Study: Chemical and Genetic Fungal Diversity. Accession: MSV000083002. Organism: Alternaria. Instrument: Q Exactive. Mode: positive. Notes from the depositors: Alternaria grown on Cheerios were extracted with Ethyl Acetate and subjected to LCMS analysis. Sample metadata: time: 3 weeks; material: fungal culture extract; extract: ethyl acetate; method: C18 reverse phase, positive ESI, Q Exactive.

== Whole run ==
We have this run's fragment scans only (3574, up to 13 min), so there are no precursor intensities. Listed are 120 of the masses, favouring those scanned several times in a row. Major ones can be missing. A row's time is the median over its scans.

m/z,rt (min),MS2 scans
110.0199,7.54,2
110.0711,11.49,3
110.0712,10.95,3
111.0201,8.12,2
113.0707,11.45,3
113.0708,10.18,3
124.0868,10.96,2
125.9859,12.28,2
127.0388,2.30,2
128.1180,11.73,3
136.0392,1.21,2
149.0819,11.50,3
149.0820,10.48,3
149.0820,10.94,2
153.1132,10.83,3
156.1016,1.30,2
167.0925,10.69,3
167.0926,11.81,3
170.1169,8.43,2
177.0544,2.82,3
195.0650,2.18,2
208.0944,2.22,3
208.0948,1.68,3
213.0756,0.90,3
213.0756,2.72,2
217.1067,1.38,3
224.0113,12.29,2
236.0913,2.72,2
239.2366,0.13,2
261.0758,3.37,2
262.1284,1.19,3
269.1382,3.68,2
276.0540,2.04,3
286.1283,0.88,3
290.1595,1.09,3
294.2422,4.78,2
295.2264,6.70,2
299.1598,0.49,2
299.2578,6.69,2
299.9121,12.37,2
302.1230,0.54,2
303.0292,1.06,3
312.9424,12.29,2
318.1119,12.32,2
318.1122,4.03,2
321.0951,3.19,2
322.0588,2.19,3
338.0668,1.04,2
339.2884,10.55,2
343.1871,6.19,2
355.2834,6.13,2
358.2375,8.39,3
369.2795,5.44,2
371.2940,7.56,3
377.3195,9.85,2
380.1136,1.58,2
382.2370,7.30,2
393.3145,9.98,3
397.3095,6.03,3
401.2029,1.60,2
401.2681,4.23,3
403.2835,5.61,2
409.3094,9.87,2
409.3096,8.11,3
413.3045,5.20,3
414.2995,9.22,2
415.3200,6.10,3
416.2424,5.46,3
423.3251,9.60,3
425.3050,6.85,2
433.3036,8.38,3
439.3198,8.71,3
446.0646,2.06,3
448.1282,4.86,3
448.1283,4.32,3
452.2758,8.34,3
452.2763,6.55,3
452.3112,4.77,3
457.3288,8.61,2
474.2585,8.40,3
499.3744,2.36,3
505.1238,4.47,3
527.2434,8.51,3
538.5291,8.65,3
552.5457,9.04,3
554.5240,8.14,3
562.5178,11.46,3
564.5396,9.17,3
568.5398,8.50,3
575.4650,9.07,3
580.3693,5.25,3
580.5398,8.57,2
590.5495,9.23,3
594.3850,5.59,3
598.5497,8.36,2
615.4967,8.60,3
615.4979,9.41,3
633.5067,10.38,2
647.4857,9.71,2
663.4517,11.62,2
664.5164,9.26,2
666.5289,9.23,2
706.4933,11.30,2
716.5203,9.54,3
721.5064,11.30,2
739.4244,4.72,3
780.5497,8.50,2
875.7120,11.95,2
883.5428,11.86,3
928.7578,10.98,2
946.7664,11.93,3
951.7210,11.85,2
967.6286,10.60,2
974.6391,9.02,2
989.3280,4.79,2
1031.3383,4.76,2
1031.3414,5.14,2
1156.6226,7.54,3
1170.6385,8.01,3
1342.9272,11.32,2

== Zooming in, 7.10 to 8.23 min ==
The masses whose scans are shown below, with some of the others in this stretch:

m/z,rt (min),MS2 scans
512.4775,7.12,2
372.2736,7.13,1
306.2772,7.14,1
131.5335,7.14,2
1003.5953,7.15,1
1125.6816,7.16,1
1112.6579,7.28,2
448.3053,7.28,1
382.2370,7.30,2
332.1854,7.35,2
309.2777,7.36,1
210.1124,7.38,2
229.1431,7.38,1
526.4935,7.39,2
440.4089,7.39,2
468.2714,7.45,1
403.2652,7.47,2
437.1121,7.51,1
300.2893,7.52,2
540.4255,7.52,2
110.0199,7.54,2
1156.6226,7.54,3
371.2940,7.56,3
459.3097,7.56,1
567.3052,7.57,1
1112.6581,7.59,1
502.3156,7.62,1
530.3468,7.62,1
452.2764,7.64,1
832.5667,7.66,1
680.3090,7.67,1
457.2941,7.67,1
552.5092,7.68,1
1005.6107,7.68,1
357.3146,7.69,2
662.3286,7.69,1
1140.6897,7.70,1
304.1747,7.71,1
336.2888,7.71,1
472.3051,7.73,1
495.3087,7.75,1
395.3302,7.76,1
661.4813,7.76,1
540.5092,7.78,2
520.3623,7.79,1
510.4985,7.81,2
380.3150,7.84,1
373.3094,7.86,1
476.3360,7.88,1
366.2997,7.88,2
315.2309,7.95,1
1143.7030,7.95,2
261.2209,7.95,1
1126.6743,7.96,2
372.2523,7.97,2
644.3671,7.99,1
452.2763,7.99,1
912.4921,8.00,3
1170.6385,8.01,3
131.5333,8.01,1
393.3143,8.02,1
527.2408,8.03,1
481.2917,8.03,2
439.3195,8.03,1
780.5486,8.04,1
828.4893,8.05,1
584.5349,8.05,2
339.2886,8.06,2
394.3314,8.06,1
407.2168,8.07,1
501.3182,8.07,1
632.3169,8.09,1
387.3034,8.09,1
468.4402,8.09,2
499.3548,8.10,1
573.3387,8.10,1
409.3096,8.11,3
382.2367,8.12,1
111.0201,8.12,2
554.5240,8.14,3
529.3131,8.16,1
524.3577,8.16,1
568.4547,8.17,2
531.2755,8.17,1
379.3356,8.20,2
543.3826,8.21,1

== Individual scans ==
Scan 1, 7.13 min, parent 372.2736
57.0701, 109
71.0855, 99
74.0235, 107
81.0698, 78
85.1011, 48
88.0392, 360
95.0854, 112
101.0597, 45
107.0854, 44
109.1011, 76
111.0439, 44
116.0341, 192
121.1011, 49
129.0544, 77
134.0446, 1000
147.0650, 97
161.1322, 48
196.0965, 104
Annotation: Tentatively 2-(hexadecanoylamino)butanedioic acid, CCCCCCCCCCCCCCCC(=O)NC(CC(=O)O)C(=O)O or a related isomer (C20H37NO5, [M+H]+).
Peak assignments: m/z 57.0701 C4H9+; m/z 71.0855 C5H11+; m/z 74.0235 C2H4NO2+; m/z 81.0698 C6H9+; m/z 85.1011 C6H13+; m/z 88.0392 C3H6NO2+; m/z 95.0854 C7H11+; m/z 101.0597 C5H9O2+; m/z 107.0854 C8H11+; m/z 109.1011 C8H13+; m/z 111.0439 C6H7O2+; m/z 116.0341 C4H6NO3+; m/z 129.0544 C6H9O3+; m/z 134.0446 C4H8NO4+; m/z 147.0650 C6H11O4+; m/z 161.1322 C12H17+; m/z 196.0965 C10H14NO3+

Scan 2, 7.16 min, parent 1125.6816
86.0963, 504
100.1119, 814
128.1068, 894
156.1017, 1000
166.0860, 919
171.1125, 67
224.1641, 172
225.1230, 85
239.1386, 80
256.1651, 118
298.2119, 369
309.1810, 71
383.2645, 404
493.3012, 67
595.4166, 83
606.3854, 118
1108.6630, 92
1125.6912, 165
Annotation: Fragments with one fitting formula: 171.1125 C8H15N2O2+, 156.1017 C8H14NO2+, 128.1068 C7H14NO+, 100.1119 C6H14N+, 86.0963 C5H12N+. Often a marker: 86.0963 (leucine or isoleucine immonium); isomers are possible.

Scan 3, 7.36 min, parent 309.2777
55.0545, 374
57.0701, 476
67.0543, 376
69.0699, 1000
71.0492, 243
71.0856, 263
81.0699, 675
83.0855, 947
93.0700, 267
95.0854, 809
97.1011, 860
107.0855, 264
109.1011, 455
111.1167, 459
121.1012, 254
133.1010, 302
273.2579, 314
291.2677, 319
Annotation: Ion formula C20H37O2+; adduct and structure open.
Peak assignments: m/z 55.0545 C4H7+; m/z 57.0701 C4H9+; m/z 67.0543 C5H7+; m/z 69.0699 C5H9+; m/z 71.0492 C4H7O+; m/z 71.0856 C5H11+; m/z 81.0699 C6H9+; m/z 83.0855 C6H11+; m/z 93.0700 C7H9+; m/z 95.0854 C7H11+; m/z 97.1011 C7H13+; m/z 107.0855 C8H11+; m/z 109.1011 C8H13+; m/z 111.1167 C8H15+; m/z 133.1010 C10H13+; m/z 273.2579 C20H33+ (loss of 2 H2O); m/z 291.2677 C20H35O+ (loss of H2O)

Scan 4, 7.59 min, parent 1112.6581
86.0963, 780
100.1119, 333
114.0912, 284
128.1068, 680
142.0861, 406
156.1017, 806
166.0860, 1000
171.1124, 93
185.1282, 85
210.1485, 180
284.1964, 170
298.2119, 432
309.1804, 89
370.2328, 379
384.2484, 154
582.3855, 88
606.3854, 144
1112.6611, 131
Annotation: Tentatively CCC(C)C1C(=O)N(C)C(C(C)CC)C(=O)NCC(=O)N(C)C(C(C)C)C(=O)NC(Cc2ccc(O)cc2)C(=O)OC(C)C(=O)N2CCCCC2C(=O)N(C)C(C(C)C)C(=O)NC(C(C)C)C(=O)N(C)C(CC(=O)O)C(=O)N1C or a related isomer (C56H89N9O14, [M+H]+). Likely class: Peptidomimetics.
Peak assignments: m/z 86.0963 C5H12N+; m/z 100.1119 C6H14N+; m/z 114.0912 C6H12NO+; m/z 128.1068 C7H14NO+; m/z 142.0861 C7H12NO2+; m/z 156.1017 C8H14NO2+; m/z 166.0860 C9H12NO2+; m/z 171.1124 C8H15N2O2+; m/z 185.1282 C9H17N2O2+; m/z 210.1485 C12H20NO2+; m/z 284.1964 C14H26N3O3+; m/z 298.2119 C15H28N3O3+; m/z 309.1804 C16H25N2O4+; m/z 370.2328 C18H32N3O5+; m/z 384.2484 C19H34N3O5+; m/z 1112.6611 C56H90N9O14+ precursor

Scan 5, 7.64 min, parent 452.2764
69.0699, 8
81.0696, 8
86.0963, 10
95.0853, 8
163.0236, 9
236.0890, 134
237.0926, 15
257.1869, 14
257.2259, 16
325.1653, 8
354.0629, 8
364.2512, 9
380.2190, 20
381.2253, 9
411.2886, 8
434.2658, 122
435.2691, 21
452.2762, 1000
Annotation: [M+Na]+ of C26H39NO4; probably Antibiotic PF 1052, CCC(C)C1C(=O)C(=C(O)C2C3C(C)CC(C)CC3C=CC2C2(C)OC2C)C(=O)N1C or a near isomer.
Peak assignments: m/z 69.0699 C5H9+; m/z 81.0696 C6H9+; m/z 86.0963 C5H12N+; m/z 95.0853 C7H11+; m/z 236.0890 C10H15NNaO4+; m/z 257.1869 C16H26NaO+; m/z 257.2259 C19H29+; m/z 380.2190 C22H31NNaO3+ (loss of C4H8O); m/z 434.2658 C26H37NNaO3+ (loss of H2O); m/z 452.2762 C26H39NNaO4+ precursor
Chance of each structure for C26H39NO4 [M+Na]+: Antibiotic PF 1052, CCC(C)C1C(=O)C(=C(O)C2C3C(C)CC(C)CC3C=CC2C2(C)OC2C)C(=O)N1C, p=33%; C=C(C(C)O)C1C=CC2CC(C)CC(C)C2C1C(O)=C1C(=O)C(C(C)CC)N(C)C1=O, p=4%; Trichobotrysin A, CCC(C)C1C(=O)C(=C(O)C2C3C(C)CCCC3C=C(C)C2C2(C)OC2C)C(=O)N1C, p=4%; other, p=59%

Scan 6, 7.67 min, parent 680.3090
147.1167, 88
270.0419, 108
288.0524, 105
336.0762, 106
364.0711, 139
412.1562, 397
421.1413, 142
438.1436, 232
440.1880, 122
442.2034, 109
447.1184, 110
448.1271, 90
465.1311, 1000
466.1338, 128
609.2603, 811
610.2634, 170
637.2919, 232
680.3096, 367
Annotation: Fragments with one fitting formula: 147.1167 C11H15+.

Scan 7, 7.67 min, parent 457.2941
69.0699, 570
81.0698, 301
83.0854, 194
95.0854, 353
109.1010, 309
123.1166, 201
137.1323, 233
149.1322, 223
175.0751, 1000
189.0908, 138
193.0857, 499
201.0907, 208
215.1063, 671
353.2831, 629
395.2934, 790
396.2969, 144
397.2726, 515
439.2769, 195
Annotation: Ion formula probably C28H41O5+.
Peak assignments: m/z 69.0699 C5H9+; m/z 81.0698 C6H9+; m/z 83.0854 C6H11+; m/z 95.0854 C7H11+; m/z 109.1010 C8H13+; m/z 123.1166 C9H15+; m/z 137.1323 C10H17+; m/z 149.1322 C11H17+; m/z 175.0751 C11H11O2+; m/z 189.0908 C12H13O2+; m/z 193.0857 C11H13O3+; m/z 201.0907 C13H13O2+; m/z 215.1063 C14H15O2+; m/z 353.2831 C25H37O+; m/z 395.2934 C27H39O2+ (loss of CH2O3); m/z 397.2726 C26H37O3+ (loss of C2H4O2)
Chance of each structure for C28H40O5 [M+H]+: CC(C)C(C)C=CC(C)C1CCC(C2=CC3OC34CC(=O)CCC4(C)C2=O)C1(C)CC(=O)O (in silico), p=6%; CC(C)C(C)C=CC(C)C1CCC2(C3=CC(=O)C4CC(O)CCC4(C)C3=O)OC(=O)CC12C, p=4%; other, p=90%

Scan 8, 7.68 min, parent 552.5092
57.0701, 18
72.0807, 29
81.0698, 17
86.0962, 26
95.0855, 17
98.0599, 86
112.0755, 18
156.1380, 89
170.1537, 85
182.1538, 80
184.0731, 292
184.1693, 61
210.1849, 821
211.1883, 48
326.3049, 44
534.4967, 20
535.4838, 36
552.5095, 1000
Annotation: Fragments with one fitting formula: 170.1537 C10H20NO+, 156.1380 C9H18NO+, 98.0599 C5H8NO+.

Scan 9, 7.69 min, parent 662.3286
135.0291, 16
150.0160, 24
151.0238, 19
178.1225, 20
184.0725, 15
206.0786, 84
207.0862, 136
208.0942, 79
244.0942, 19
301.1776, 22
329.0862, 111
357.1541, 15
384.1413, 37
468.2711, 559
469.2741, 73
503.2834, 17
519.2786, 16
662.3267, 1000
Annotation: Ion formula probably C36H49NNaO9+. Another ion of the same compound would help confirm this.
Peak assignments: m/z 150.0160 C5H5NNaO3+; m/z 206.0786 C9H13NNaO3+; m/z 207.0862 C8H15O6+; m/z 208.0942 C9H15NNaO3+; m/z 329.0862 C14H17O9+; m/z 384.1413 C19H23NNaO6+; m/z 468.2711 C26H39NNaO5+; m/z 662.3267 C36H49NNaO9+ precursor

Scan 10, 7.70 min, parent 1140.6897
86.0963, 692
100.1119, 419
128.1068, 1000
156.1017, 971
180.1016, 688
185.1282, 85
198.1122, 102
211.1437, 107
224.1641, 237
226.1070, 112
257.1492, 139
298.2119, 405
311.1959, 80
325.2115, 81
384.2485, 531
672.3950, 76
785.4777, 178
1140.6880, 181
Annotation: Tentatively Clavariopsin D, CCC(C)C1C(O)=NCC(=O)N(C)C(C(C)C)C(O)=NC(Cc2ccc(OC)cc2)C(=O)OC(C(C)C)C(=O)N2CCCCC2C(=O)N(C)C(C(C)C)C(O)=NC(C(C)C)C(=O)N(C)C(CC(=O)O)C(=O)N(C)C(C(C)C)C(=O)N1C or a related isomer (C58H93N9O14, [M+H]+). Likely class: Peptidomimetics.
Peak assignments: m/z 86.0963 C5H12N+; m/z 100.1119 C6H14N+; m/z 128.1068 C7H14NO+; m/z 156.1017 C8H14NO2+; m/z 180.1016 C10H14NO2+; m/z 185.1282 C9H17N2O2+; m/z 198.1122 C10H16NO3+; m/z 211.1437 C11H19N2O2+; m/z 224.1641 C13H22NO2+; m/z 226.1070 C11H16NO4+; m/z 257.1492 C12H21N2O4+; m/z 298.2119 C15H28N3O3+; m/z 311.1959 C16H27N2O4+; m/z 325.2115 C17H29N2O4+; m/z 384.2485 C19H34N3O5+; m/z 1140.6880 C58H94N9O14+ precursor

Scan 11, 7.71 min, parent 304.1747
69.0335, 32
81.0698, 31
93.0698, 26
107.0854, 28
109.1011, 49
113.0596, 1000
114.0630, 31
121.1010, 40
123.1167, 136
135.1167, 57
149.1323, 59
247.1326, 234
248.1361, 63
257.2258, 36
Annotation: Likely C=C(C)C(=O)OCCOCCOCCOC(=O)C(=C)C (C14H22O6, [M+NH4]+).
Peak assignments: m/z 109.1011 C8H13+; m/z 113.0596 C6H9O2+; m/z 123.1167 C9H15+; m/z 135.1167 C10H15+; m/z 149.1323 C11H17+
Chance of each structure for C14H22O6 [M+NH4]+: C=C(C)C(=O)OCCOCCOCCOC(=O)C(=C)C, p=71%; other, p=29%

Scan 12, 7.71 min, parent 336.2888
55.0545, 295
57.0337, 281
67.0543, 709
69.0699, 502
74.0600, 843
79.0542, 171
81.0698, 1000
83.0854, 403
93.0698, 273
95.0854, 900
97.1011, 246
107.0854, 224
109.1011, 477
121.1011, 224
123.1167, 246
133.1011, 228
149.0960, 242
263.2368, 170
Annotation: Ion formula C21H38NO2+; adduct and structure open.
Peak assignments: m/z 55.0545 C4H7+; m/z 57.0337 C3H5O+; m/z 67.0543 C5H7+; m/z 69.0699 C5H9+; m/z 74.0600 C3H8NO+; m/z 79.0542 C6H7+; m/z 81.0698 C6H9+; m/z 83.0854 C6H11+; m/z 93.0698 C7H9+; m/z 95.0854 C7H11+; m/z 97.1011 C7H13+; m/z 107.0854 C8H11+; m/z 109.1011 C8H13+; m/z 123.1167 C9H15+; m/z 133.1011 C10H13+; m/z 149.0960 C10H13O+; m/z 263.2368 C18H31O+ (loss of C3H7NO)

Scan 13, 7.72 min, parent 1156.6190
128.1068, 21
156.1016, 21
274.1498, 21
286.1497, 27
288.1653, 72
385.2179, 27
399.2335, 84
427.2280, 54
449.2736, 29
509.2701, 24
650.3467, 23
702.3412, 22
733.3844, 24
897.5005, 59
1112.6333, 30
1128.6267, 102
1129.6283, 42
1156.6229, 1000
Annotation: Appears at about the same time as scan 4, and together they fit one molecule, C56H89N9O14, as [M+H]+ there and [M+2Na-H]+ here. Going by this scan only: Precursor loses CO to 1128.6267. Fragments with one fitting formula: 156.1016 C8H14NO2+, 128.1068 C7H14NO+.

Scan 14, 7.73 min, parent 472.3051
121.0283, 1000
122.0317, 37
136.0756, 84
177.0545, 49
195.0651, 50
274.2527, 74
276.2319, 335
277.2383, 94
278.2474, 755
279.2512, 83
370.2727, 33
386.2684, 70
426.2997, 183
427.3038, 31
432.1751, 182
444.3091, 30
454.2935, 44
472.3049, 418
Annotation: Ion formula C28H42NO5+; adduct and structure open.
Peak assignments: m/z 121.0283 C7H5O2+; m/z 136.0756 C8H10NO+; m/z 177.0545 C10H9O3+; m/z 195.0651 C10H11O4+; m/z 274.2527 C19H32N+; m/z 276.2319 C18H30NO+; m/z 278.2474 C18H32NO+; m/z 386.2684 C24H36NO3+ (loss of C4H6O2); m/z 426.2997 C27H40NO3+ (loss of CH2O2); m/z 454.2935 C28H40NO4+ (loss of H2O); m/z 472.3049 C28H42NO5+ precursor

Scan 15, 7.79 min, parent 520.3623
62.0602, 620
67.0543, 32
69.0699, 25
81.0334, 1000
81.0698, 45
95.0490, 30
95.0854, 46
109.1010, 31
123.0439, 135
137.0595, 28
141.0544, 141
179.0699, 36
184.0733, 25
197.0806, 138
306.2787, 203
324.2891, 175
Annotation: Formula only (level 4): ion C30H50NO6+; adduct uncertain.
Peak assignments: m/z 62.0602 C2H8NO+; m/z 81.0334 C5H5O+; m/z 81.0698 C6H9+; m/z 95.0854 C7H11+; m/z 123.0439 C7H7O2+; m/z 141.0544 C7H9O3+; m/z 197.0806 C10H13O4+; m/z 306.2787 C20H36NO+; m/z 324.2891 C20H38NO2+

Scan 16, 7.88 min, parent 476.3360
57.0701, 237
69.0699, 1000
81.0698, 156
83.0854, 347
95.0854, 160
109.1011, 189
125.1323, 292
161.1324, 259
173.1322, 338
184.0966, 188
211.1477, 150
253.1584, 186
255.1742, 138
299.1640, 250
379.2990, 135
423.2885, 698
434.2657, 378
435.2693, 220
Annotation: Ion C28H46NO5+, likely [M+NH4]+ of C28H42O5; structure open.
Peak assignments: m/z 57.0701 C4H9+; m/z 69.0699 C5H9+; m/z 81.0698 C6H9+; m/z 83.0854 C6H11+; m/z 95.0854 C7H11+; m/z 109.1011 C8H13+; m/z 125.1323 C9H17+; m/z 161.1324 C12H17+; m/z 173.1322 C13H17+; m/z 184.0966 C9H14NO3+; m/z 211.1477 C16H19+; m/z 253.1584 C18H21O+; m/z 255.1742 C18H23O+; m/z 379.2990 C27H39O+; m/z 423.2885 C28H39O3+ (loss of 2 H2O + NH3)

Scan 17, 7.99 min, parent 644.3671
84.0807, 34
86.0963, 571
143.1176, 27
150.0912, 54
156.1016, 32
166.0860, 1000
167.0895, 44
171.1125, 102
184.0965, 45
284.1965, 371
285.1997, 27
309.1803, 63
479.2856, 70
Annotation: Fragments with one fitting formula: 171.1125 C8H15N2O2+, 150.0912 C9H12NO+, 86.0963 C5H12N+.

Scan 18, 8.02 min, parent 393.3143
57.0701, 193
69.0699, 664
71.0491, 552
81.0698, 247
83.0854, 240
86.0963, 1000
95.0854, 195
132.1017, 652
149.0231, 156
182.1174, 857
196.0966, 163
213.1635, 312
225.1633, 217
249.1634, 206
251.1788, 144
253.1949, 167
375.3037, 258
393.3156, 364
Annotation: Precursor loses H2O to 375.3037. Fragments with one fitting formula: 132.1017 C6H14NO2+, 95.0854 C7H11+, 86.0963 C5H12N+, 83.0854 C6H11+, 81.0698 C6H9+, 71.0491 C4H7O+, 69.0699 C5H9+, 57.0701 C4H9+. Often a marker: 86.0963 (leucine or isoleucine immonium); isomers are possible.

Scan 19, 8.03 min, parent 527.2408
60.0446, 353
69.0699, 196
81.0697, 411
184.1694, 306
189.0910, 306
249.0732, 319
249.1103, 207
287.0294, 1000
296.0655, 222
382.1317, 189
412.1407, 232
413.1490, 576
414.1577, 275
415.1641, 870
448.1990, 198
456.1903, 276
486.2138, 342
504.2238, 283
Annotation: Fragments with one fitting formula: 81.0697 C6H9+, 69.0699 C5H9+, 60.0446 C2H6NO+. Tentative formulas, best first: C25H39N2O8S+, score 0.13.

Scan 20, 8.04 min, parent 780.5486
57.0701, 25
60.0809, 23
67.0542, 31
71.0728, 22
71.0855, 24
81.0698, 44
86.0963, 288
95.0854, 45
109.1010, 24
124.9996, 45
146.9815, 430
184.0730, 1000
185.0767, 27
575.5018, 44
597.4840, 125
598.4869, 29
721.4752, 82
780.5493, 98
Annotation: Tentatively the lipid PC 36:5 (C44H78NO8P, [M+H]+).
Peak assignments: m/z 81.0698 C6H9+; m/z 86.0963 C5H12N+; m/z 95.0854 C7H11+; m/z 124.9996 C2H6O4P+; m/z 184.0730 C5H15NO4P+; m/z 575.5018 C37H67O4+; m/z 597.4840 C32H70O7P+; m/z 780.5493 C44H79NO8P+ precursor

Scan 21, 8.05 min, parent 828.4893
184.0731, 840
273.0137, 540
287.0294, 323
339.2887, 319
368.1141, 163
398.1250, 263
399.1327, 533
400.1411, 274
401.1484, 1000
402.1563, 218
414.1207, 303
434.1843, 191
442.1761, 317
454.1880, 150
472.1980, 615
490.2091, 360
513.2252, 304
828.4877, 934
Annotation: No annotation.

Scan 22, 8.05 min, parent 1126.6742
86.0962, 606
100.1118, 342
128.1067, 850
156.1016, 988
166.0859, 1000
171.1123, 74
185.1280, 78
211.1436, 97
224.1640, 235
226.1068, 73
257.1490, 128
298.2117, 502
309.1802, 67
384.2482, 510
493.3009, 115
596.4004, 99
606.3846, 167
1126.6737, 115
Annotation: Tentatively SDZ 90-215, CCC(C)C1C(=O)N(C)C(C(C)CC)C(=O)NCC(=O)N(C)C(C(C)C)C(=O)NC(Cc2ccc(OC)cc2)C(=O)OC(C)C(=O)N2CCCCC2C(=O)N(C)C(C(C)C)C(=O)NC(C(C)C)C(=O)N(C)C(CC(=O)O)C(=O)N1C or a related isomer (C57H91N9O14, [M+H]+). Likely class: Peptidomimetics.
Peak assignments: m/z 86.0962 C5H12N+; m/z 100.1118 C6H14N+; m/z 128.1067 C7H14NO+; m/z 156.1016 C8H14NO2+; m/z 166.0859 C9H12NO2+; m/z 171.1123 C8H15N2O2+; m/z 185.1280 C9H17N2O2+; m/z 211.1436 C11H19N2O2+; m/z 224.1640 C13H22NO2+; m/z 226.1068 C11H16NO4+; m/z 257.1490 C12H21N2O4+; m/z 298.2117 C15H28N3O3+; m/z 309.1802 C16H25N2O4+; m/z 384.2482 C19H34N3O5+; m/z 1126.6737 C57H92N9O14+ precursor
Chance of each structure for C57H91N9O14 [M+H]+: SDZ 90-215, CCC(C)C1C(=O)N(C)C(C(C)CC)C(=O)NCC(=O)N(C)C(C(C)C)C(=O)NC(Cc2ccc(OC)cc2)C(=O)OC(C)C(=O)N2CCCCC2C(=O)N(C)C(C(C)C)C(=O)NC(C(C)C)C(=O)N(C)C(CC(=O)O)C(=O)N1C, p=39%; other, p=61%

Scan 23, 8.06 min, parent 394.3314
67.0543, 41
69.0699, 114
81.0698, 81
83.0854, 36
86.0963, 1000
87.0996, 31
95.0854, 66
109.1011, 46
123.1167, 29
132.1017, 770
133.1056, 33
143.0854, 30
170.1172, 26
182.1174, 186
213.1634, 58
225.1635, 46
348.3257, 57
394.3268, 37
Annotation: Tentatively the lipid FA 18:2 amide of leucine (C24H43NO3, [M+H]+).
Peak assignments: m/z 67.0543 C5H7+; m/z 69.0699 C5H9+; m/z 81.0698 C6H9+; m/z 86.0963 C5H12N+; m/z 95.0854 C7H11+; m/z 109.1011 C8H13+; m/z 132.1017 C6H14NO2+; m/z 182.1174 C10H16NO2+; m/z 213.1634 C16H21+; m/z 348.3257 C23H42NO+ (loss of CH2O2); m/z 394.3268 C24H44NO3+ precursor

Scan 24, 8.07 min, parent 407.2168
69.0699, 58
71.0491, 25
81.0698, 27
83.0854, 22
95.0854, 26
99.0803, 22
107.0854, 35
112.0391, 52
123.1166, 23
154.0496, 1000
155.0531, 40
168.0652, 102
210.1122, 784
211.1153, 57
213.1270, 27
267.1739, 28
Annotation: Tentative formulas, best first: C21H31N2O6+, score 0.53. Assuming C21H31N2O6+: assigned product ions: 210.1122 C11H16NO3+, 168.0652 C8H10NO3+, 154.0496 C7H8NO3+, 112.0391 C5H6NO2+, 69.0699 C5H9+.

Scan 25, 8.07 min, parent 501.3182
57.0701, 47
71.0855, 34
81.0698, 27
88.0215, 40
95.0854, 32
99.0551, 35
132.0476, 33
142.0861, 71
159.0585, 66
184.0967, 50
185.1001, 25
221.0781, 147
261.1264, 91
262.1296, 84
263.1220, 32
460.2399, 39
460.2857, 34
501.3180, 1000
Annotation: Ion formula probably C28H46NaO6+. Another ion of the same compound would help confirm this.

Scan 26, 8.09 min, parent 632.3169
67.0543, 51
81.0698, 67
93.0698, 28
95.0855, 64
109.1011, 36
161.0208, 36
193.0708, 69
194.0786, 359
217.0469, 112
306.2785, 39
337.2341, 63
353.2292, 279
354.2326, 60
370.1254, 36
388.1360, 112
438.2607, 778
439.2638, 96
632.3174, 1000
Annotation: Fragments with one fitting formula: 95.0855 C7H11+, 81.0698 C6H9+, 67.0543 C5H7+.

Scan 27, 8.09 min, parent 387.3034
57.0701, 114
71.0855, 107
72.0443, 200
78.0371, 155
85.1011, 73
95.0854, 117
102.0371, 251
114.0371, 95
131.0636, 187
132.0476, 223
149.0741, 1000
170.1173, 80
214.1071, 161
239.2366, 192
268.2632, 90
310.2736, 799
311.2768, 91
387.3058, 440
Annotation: Ion C21H43N2O2S+, likely [M+H]+ of C21H42N2O2S; structure open.
Peak assignments: m/z 57.0701 C4H9+; m/z 71.0855 C5H11+; m/z 72.0443 C3H6NO+; m/z 78.0371 C2H8NS+; m/z 85.1011 C6H13+; m/z 95.0854 C7H11+; m/z 102.0371 C4H8NS+; m/z 114.0371 C5H8NS+; m/z 131.0636 C5H11N2S+; m/z 132.0476 C5H10NOS+; m/z 149.0741 C5H13N2OS+; m/z 170.1173 C9H16NO2+; m/z 239.2366 C16H31O+; m/z 268.2632 C17H34NO+; m/z 310.2736 C19H36NO2+ (loss of C2H7NS); m/z 387.3058 C21H43N2O2S+ precursor
Chance of each structure for C21H42N2O2S [M+H]+: CCCCCCCCCCCCCCCC(=O)NCCC(=O)NCCS (in silico), p=14%; other, p=86%

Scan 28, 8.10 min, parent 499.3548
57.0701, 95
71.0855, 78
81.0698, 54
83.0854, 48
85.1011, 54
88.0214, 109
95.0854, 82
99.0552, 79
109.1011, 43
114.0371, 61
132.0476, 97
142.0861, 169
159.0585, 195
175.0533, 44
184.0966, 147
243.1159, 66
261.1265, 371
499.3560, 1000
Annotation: Ion formula probably C27H51N2O4S+.
Peak assignments: m/z 57.0701 C4H9+; m/z 71.0855 C5H11+; m/z 81.0698 C6H9+; m/z 83.0854 C6H11+; m/z 85.1011 C6H13+; m/z 88.0214 C3H6NS+; m/z 95.0854 C7H11+; m/z 99.0552 C4H7N2O+; m/z 109.1011 C8H13+; m/z 114.0371 C5H8NS+; m/z 132.0476 C5H10NOS+; m/z 142.0861 C7H12NO2+; m/z 159.0585 C6H11N2OS+; m/z 184.0966 C9H14NO3+; m/z 499.3560 C27H51N2O4S+ precursor

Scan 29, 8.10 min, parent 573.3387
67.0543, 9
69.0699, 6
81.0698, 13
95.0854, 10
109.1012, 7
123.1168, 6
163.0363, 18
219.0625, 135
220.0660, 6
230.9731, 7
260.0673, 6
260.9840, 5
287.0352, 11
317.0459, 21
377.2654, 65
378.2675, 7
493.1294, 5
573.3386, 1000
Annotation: Ion C31H50NaO8+, likely [M+Na]+ of C31H50O8; structure open.
Peak assignments: m/z 67.0543 C5H7+; m/z 69.0699 C5H9+; m/z 81.0698 C6H9+; m/z 95.0854 C7H11+; m/z 109.1012 C8H13+; m/z 123.1168 C9H15+; m/z 163.0363 C7H8NaO3+; m/z 219.0625 C10H12NaO4+; m/z 377.2654 C21H38NaO4+; m/z 573.3386 C31H50NaO8+ precursor

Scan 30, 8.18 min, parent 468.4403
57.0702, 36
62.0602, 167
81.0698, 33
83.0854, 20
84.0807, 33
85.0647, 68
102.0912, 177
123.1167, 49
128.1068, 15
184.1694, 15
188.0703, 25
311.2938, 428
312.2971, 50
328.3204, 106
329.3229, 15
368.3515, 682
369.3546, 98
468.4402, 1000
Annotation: [M+H]+ of C29H57NO3; probably CCCCCCCCCCCCCCCCCC(=O)OCCN1C(C)(C)CC(O)CC1(C)C or a near isomer. Likely class: Fatty Acyls.
Peak assignments: m/z 57.0702 C4H9+; m/z 62.0602 C2H8NO+; m/z 81.0698 C6H9+; m/z 84.0807 C5H10N+; m/z 85.0647 C5H9O+; m/z 102.0912 C5H12NO+; m/z 123.1167 C9H15+; m/z 311.2938 C20H39O2+; m/z 328.3204 C20H42NO2+; m/z 368.3515 C23H46NO2+; m/z 468.4402 C29H58NO3+ precursor

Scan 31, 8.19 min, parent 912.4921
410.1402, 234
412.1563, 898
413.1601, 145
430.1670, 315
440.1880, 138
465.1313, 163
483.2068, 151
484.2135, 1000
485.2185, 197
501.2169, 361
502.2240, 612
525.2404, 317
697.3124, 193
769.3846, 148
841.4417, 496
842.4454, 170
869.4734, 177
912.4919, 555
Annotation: No annotation.

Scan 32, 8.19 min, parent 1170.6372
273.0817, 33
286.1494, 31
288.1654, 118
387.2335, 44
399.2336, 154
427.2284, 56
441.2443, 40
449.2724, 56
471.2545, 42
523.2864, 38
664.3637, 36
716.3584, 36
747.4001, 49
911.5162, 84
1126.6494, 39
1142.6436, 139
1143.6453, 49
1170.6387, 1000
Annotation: Elutes with scan 22, and together they fit one molecule, C57H91N9O14, as [M+H]+ there and [M+2Na-H]+ here. Going by this scan only: Precursor loses CO to 1142.6436, CO2 to 1126.6494.

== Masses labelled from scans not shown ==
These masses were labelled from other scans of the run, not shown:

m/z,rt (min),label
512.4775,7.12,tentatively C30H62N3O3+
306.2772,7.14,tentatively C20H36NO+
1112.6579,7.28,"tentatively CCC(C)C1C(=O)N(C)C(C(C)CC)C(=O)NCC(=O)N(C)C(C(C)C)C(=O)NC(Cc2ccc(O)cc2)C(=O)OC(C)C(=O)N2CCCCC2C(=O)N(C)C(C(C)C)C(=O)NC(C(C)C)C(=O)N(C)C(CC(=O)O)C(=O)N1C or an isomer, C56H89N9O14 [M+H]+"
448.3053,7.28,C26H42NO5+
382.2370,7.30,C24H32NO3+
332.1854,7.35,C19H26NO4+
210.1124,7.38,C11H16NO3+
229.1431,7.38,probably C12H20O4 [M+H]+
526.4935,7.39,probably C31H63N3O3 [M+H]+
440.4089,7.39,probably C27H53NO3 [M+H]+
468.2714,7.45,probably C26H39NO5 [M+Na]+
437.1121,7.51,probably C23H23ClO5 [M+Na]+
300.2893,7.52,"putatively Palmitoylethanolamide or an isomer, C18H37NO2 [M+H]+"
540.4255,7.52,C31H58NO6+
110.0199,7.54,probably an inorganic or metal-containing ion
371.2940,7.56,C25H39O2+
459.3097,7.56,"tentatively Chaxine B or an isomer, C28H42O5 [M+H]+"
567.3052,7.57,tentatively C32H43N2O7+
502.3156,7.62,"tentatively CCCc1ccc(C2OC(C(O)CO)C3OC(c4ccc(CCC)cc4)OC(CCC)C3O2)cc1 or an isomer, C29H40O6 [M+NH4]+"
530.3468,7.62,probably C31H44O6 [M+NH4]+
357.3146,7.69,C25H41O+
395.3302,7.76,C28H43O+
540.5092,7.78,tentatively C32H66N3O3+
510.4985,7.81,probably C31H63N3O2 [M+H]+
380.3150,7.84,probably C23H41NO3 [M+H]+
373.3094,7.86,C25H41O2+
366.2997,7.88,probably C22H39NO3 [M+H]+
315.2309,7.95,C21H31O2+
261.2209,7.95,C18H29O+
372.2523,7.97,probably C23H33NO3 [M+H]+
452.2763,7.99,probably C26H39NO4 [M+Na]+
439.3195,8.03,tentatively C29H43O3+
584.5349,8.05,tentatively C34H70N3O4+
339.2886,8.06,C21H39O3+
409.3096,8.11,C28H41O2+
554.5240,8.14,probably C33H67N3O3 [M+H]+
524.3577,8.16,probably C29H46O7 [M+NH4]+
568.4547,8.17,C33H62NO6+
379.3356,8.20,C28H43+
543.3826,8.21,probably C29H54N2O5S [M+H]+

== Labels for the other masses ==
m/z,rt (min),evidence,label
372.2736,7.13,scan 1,"tentatively 2-(hexadecanoylamino)butanedioic acid or an isomer, C20H37NO5 [M+H]+"
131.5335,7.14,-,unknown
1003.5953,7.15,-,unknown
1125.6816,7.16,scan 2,unknown
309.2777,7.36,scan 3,C20H37O2+
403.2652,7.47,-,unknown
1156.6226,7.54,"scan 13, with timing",probably [M+2Na-H]+ of the molecule that gives 1112.6581 (C56H89N9O14)
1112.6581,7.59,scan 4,"tentatively CCC(C)C1C(=O)N(C)C(C(C)CC)C(=O)NCC(=O)N(C)C(C(C)C)C(=O)NC(Cc2ccc(O)cc2)C(=O)OC(C)C(=O)N2CCCCC2C(=O)N(C)C(C(C)C)C(=O)NC(C(C)C)C(=O)N(C)C(CC(=O)O)C(=O)N1C or an isomer, C56H89N9O14 [M+H]+"
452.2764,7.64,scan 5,"likely Antibiotic PF 1052 or an isomer, C26H39NO4 [M+Na]+"
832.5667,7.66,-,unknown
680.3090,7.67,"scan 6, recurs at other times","unknown (perhaps background, or a peak's tail)"
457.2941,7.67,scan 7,tentatively C28H41O5+
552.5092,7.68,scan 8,unknown
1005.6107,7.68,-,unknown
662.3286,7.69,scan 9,tentatively C36H49NNaO9+
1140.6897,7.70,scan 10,"tentatively Clavariopsin D or an isomer, C58H93N9O14 [M+H]+"
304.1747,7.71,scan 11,"likely C=C(C)C(=O)OCCOCCOCCOC(=O)C(=C)C, C14H22O6 [M+NH4]+, usually a lab contaminant"
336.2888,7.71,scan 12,C21H38NO2+
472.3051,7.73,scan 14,C28H42NO5+
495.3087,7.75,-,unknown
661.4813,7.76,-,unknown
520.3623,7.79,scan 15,C30H50NO6+
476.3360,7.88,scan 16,probably C28H42O5 [M+NH4]+
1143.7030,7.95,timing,probably [M+NH4]+ of the molecule that gives 1126.6743 (tentatively SDZ 90-215 or an isomer)
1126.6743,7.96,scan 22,"tentatively SDZ 90-215 or an isomer, C57H91N9O14 [M+H]+"
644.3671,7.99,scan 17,unknown
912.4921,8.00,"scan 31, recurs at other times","unknown (perhaps background, or a peak's tail)"
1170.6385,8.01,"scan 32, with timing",probably [M+2Na-H]+ of the molecule that gives 1126.6743 (tentatively SDZ 90-215 or an isomer)
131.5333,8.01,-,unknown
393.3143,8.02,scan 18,unknown
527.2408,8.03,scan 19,unknown
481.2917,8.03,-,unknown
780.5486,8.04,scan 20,"tentatively PC 36:5, C44H78NO8P [M+H]+"
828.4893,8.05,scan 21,unknown
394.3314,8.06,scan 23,"tentatively FA 18:2 amide of leucine, C24H43NO3 [M+H]+"
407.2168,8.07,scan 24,unknown
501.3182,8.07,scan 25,tentatively C28H46NaO6+
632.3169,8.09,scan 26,unknown
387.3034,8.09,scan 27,probably C21H42N2O2S [M+H]+
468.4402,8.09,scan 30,"likely CCCCCCCCCCCCCCCCCC(=O)OCCN1C(C)(C)CC(O)CC1(C)C or an isomer, C29H57NO3 [M+H]+, usually a lab contaminant"
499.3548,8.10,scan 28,tentatively C27H51N2O4S+
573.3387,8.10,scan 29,probably C31H50O8 [M+Na]+
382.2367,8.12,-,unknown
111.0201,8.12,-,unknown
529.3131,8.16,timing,probably [M+Na]+ of the molecule that gives 524.3577 (C29H46O7)
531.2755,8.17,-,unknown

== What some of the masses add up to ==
- At 7.59 min, 2 masses probably come from one molecule, tentatively CCC(C)C1C(=O)N(C)C(C(C)CC)C(=O)NCC(=O)N(C)C(C(C)C)C(=O)NC(Cc2ccc(O)cc2)C(=O)OC(C)C(=O)N2CCCCC2C(=O)N(C)C(C(C)C)C(=O)NC(C(C)C)C(=O)N(C)C(CC(=O)O)C(=O)N1C or an isomer (C56H89N9O14): 1112.6581 [M+H]+ and 1156.6226 [M+2Na-H]+.
- At 7.96 min, 3 masses probably come from one molecule, tentatively SDZ 90-215 or an isomer (C57H91N9O14): 1126.6743 [M+H]+, 1143.7030 [M+NH4]+ and 1170.6385 [M+2Na-H]+.
- At 8.16 min, 2 masses probably come from one molecule, C29H46O7: 524.3577 [M+NH4]+ and 529.3131 [M+Na]+.